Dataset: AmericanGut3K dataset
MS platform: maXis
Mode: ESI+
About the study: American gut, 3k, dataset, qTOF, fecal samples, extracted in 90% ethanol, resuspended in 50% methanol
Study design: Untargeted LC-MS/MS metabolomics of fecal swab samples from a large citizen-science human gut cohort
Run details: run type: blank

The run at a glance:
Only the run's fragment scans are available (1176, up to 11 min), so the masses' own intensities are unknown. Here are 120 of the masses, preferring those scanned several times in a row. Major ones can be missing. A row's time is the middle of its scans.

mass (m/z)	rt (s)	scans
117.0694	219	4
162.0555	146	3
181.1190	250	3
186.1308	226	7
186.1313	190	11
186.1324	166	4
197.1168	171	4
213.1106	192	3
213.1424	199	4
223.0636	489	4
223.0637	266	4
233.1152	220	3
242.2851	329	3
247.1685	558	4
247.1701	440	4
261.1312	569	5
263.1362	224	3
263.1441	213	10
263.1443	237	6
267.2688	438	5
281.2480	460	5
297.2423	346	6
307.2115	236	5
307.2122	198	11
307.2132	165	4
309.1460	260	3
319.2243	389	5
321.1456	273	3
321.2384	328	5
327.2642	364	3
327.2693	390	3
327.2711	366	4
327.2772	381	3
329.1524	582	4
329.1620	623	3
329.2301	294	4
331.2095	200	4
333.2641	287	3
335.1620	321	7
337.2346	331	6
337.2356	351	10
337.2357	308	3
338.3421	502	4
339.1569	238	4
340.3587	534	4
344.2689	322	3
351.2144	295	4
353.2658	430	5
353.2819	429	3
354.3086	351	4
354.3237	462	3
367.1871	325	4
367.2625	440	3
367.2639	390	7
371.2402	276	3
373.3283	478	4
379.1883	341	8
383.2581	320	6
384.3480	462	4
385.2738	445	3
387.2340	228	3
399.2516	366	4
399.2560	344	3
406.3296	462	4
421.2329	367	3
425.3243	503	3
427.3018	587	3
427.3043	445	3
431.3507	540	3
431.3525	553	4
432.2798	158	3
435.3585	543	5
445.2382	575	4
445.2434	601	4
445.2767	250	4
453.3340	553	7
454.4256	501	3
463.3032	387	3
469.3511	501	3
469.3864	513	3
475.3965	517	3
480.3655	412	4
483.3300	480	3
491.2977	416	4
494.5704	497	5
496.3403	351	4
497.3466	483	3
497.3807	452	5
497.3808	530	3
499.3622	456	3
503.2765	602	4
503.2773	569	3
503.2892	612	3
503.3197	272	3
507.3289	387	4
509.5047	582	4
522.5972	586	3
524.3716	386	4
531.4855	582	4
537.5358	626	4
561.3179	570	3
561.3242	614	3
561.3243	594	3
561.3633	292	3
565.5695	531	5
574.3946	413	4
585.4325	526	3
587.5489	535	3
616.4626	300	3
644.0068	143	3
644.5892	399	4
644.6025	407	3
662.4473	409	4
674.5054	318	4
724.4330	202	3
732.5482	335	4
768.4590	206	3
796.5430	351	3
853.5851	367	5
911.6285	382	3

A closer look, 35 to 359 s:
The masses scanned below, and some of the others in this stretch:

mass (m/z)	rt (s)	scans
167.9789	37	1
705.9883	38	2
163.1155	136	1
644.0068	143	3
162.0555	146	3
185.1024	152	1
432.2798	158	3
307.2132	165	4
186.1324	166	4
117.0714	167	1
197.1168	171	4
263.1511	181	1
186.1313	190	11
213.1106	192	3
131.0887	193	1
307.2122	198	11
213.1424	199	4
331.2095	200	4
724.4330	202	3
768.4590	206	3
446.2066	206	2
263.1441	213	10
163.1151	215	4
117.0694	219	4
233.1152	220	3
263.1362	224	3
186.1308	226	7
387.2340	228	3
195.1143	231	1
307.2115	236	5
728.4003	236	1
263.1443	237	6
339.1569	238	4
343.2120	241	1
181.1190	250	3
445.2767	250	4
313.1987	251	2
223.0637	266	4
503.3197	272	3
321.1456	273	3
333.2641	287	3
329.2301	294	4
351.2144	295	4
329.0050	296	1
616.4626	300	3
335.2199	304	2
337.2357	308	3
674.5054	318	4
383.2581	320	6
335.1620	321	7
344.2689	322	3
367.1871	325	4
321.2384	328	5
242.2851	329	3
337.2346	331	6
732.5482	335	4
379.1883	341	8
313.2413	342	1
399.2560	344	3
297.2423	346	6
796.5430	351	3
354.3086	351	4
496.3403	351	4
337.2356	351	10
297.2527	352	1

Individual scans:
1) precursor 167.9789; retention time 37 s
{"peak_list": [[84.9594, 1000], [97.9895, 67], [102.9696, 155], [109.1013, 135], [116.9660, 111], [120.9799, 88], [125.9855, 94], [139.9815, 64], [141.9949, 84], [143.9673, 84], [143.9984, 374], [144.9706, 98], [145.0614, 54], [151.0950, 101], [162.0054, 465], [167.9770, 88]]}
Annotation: Reads as inorganic or metal-containing ion. (p = 0.80)

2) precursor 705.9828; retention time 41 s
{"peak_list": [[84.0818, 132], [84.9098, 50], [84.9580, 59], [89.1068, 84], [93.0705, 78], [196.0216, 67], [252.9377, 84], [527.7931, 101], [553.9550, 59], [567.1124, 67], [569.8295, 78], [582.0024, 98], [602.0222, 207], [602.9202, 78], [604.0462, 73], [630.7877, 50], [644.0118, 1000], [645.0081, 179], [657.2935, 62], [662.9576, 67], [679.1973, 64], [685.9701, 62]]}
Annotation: Small ions: 93.0705 C7H9+, 89.1068 C4H13N2+.

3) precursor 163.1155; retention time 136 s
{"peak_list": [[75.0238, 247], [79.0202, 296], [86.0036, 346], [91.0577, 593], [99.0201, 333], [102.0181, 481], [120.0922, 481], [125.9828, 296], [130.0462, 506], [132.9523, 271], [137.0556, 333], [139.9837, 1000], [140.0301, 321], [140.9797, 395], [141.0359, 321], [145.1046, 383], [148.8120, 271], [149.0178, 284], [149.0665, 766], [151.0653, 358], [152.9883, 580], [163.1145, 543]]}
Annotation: Losses from the precursor: H2O to 145.1046.

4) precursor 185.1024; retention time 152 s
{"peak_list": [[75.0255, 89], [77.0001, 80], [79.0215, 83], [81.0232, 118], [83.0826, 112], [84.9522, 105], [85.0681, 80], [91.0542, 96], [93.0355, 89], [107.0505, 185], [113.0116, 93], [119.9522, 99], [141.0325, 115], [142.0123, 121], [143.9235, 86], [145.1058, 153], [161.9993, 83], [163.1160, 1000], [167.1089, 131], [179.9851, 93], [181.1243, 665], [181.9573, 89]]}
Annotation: Not annotated.

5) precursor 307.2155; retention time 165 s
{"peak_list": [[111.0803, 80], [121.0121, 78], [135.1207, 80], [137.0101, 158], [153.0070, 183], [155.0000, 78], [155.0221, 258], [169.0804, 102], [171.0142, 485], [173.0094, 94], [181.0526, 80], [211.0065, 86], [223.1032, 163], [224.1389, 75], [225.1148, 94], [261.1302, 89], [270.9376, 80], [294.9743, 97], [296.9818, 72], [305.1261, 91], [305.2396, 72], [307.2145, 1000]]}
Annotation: Not annotated.

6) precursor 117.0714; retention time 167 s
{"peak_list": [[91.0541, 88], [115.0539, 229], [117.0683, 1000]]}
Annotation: Ion formula C9H9+; adduct and structure open.

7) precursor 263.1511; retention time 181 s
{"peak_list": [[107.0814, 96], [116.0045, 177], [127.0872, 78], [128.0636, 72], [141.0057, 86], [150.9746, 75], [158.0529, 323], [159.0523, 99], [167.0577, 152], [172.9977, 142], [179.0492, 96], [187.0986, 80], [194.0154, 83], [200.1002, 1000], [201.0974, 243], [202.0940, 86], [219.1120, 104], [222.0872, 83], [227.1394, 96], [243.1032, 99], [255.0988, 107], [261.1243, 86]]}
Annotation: Small ions: 127.0872 C6H11N2O+.

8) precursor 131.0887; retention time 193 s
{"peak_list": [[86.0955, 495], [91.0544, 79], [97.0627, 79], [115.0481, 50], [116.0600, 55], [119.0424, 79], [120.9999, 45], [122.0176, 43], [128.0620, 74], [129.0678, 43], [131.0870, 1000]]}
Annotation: Not annotated.

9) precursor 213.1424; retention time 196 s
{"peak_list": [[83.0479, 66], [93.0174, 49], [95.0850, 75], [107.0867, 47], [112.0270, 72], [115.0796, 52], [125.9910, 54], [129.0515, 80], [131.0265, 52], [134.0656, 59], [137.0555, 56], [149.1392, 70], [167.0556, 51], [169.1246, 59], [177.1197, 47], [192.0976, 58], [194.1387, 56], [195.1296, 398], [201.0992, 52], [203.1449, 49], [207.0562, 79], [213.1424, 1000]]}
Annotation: Small ions: 149.1392 C5H17N4O+, 95.0850 C7H11+.

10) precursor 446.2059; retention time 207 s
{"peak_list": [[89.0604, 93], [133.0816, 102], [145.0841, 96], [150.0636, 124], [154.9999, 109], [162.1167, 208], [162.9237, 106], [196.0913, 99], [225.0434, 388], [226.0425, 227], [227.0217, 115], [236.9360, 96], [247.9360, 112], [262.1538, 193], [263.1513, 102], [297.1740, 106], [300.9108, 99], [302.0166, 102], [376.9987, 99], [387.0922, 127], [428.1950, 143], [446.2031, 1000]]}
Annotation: Losses from the precursor: H2O to 428.1950. Small ions: 89.0604 C4H9O2+. Possible markers: 89.0604 (polyethylene glycol unit).

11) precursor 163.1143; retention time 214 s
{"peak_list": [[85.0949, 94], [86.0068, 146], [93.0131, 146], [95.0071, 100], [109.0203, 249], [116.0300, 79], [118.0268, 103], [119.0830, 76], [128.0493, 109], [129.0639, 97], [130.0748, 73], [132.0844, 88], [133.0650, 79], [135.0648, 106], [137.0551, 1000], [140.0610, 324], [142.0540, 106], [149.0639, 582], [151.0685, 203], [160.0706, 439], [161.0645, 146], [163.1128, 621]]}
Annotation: Unknown.

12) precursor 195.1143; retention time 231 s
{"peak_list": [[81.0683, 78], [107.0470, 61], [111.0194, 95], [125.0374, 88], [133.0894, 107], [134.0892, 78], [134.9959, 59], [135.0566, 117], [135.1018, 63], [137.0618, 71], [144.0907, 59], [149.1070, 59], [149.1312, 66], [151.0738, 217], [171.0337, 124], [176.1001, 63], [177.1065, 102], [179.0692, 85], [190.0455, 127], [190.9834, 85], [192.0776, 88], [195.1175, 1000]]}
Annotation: Small ions: 149.1070 C9H13N2+.

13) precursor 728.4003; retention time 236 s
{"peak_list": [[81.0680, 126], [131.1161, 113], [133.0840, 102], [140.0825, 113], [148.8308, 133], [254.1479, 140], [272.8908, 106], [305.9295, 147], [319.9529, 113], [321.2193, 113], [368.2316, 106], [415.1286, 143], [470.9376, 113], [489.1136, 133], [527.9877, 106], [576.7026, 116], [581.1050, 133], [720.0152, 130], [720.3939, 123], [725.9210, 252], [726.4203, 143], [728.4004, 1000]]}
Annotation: Best ion formula, uncertain: C36H54N7O9+. This scan alone may not settle the call.

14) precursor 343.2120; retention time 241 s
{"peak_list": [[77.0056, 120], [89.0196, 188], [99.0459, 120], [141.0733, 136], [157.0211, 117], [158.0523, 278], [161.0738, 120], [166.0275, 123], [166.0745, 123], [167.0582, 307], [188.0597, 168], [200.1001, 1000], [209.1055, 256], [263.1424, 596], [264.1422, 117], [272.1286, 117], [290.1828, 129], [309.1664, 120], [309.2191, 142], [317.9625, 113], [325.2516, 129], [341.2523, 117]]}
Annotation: Unknown.

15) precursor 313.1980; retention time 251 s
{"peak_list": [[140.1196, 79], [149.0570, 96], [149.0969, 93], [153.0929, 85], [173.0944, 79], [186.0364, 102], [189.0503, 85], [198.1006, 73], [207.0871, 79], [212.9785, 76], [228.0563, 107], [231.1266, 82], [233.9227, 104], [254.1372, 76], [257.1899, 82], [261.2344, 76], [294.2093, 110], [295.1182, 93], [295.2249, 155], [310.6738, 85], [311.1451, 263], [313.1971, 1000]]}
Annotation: Unknown.

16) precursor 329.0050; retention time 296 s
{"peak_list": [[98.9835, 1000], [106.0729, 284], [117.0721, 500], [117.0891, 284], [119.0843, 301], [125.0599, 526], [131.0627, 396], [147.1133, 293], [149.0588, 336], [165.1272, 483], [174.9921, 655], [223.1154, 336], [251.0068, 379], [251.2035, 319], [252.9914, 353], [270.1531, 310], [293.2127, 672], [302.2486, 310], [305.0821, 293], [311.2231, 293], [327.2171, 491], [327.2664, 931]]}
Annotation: Small ions: 125.0599 C7H9O2+.

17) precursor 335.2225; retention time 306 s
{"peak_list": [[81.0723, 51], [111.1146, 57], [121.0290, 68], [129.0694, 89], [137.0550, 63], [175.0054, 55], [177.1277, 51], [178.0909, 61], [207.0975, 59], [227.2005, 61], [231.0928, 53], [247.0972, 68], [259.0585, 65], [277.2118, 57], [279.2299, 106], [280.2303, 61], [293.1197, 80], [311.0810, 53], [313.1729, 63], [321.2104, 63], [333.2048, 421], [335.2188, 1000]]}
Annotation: Best ion formula, uncertain: C20H31O4+.

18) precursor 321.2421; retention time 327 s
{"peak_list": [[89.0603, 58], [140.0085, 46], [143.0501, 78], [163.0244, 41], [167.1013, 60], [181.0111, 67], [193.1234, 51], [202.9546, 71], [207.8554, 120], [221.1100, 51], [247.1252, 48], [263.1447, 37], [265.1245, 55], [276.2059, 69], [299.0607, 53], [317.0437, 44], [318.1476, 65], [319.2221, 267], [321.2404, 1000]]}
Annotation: Best ion formula, uncertain: C20H33O3+.

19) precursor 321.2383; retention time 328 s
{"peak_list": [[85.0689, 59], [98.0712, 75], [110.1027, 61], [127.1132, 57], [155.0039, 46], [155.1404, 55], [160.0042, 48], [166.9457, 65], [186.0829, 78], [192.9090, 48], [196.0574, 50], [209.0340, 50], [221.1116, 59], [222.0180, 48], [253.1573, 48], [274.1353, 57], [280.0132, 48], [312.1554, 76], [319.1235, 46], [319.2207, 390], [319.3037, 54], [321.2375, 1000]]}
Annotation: Best ion formula, uncertain: C18H34NaO3+. This ion alone may not settle the call.

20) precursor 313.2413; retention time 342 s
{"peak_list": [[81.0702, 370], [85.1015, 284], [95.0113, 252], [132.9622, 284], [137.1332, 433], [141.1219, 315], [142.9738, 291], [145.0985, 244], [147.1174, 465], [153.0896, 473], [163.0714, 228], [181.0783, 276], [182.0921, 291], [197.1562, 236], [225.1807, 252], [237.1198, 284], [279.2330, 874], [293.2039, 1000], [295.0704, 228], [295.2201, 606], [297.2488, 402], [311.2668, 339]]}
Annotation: Small ions: 85.1015 C6H13+, 81.0702 C6H9+.

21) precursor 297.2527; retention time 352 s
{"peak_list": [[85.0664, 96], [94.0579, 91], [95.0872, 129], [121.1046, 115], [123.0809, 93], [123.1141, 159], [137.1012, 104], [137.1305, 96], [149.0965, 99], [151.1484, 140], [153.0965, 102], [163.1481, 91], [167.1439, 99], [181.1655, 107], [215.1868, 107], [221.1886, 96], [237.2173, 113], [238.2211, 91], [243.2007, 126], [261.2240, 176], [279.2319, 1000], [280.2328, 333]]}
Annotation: Small ions: 163.1481 C12H19+, 151.1484 C11H19+, 123.0809 C8H11O+.

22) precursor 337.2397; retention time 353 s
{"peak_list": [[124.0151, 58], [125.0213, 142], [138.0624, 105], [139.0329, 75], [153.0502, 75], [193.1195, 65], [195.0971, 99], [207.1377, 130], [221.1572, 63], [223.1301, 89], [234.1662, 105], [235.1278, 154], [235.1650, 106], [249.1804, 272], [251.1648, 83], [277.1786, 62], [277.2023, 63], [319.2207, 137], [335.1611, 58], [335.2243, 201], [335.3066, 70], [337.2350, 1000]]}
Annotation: Best ion formula, uncertain: C20H33O4+. This scan alone may not settle the call.

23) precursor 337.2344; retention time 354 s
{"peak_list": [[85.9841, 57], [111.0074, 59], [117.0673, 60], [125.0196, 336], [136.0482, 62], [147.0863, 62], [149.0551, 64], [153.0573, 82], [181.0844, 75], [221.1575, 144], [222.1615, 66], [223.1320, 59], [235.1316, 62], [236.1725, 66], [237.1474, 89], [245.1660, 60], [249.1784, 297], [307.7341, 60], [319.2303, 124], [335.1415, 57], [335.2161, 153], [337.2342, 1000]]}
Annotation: Small ions: 111.0074 C5H3O3+.

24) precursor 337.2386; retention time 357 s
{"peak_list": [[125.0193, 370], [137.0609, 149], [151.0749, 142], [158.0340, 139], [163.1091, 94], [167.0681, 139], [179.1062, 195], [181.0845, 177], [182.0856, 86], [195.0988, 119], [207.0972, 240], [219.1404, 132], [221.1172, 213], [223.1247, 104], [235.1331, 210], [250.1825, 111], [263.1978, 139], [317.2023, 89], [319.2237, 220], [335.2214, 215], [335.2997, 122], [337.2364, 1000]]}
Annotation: Best ion formula, uncertain: C20H33O4+.

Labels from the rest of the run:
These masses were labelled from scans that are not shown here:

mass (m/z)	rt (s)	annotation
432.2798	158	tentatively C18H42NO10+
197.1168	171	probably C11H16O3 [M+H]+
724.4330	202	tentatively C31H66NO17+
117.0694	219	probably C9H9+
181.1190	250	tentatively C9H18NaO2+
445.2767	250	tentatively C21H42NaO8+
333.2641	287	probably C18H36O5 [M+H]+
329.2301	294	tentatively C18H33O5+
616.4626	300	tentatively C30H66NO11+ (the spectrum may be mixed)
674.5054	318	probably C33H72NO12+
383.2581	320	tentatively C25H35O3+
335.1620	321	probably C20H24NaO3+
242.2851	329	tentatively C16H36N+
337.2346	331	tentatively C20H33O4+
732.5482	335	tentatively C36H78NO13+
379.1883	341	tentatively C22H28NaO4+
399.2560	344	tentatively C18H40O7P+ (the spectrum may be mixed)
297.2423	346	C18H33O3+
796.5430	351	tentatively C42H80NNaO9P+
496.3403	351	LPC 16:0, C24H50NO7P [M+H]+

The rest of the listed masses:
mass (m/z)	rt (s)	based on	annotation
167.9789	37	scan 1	probably an inorganic or metal-containing ion
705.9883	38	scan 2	unknown
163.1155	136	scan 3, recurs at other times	unknown (perhaps background, or a peak's tail)
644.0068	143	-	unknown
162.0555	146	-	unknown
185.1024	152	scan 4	unknown
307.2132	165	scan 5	unknown
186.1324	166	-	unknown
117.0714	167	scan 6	probably C9H9+
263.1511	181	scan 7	unknown
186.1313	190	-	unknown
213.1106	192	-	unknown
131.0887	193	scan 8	unknown
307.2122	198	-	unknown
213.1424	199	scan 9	unknown
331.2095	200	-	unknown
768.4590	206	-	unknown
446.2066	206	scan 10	unknown
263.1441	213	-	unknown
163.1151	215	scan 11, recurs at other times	unknown (perhaps background, or a peak's tail)
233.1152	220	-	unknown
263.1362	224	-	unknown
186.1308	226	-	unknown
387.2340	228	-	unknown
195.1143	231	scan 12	unknown
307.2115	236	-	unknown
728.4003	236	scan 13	tentatively C36H54N7O9+
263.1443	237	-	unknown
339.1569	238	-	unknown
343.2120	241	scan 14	unknown
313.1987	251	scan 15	unknown
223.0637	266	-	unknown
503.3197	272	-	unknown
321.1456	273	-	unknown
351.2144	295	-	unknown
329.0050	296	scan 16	unknown
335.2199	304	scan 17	tentatively C20H31O4+
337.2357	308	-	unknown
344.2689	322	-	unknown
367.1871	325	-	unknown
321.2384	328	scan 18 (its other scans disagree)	tentatively C20H33O3+
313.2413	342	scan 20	unknown
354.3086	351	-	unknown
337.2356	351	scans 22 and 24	tentatively C20H33O4+
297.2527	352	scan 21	unknown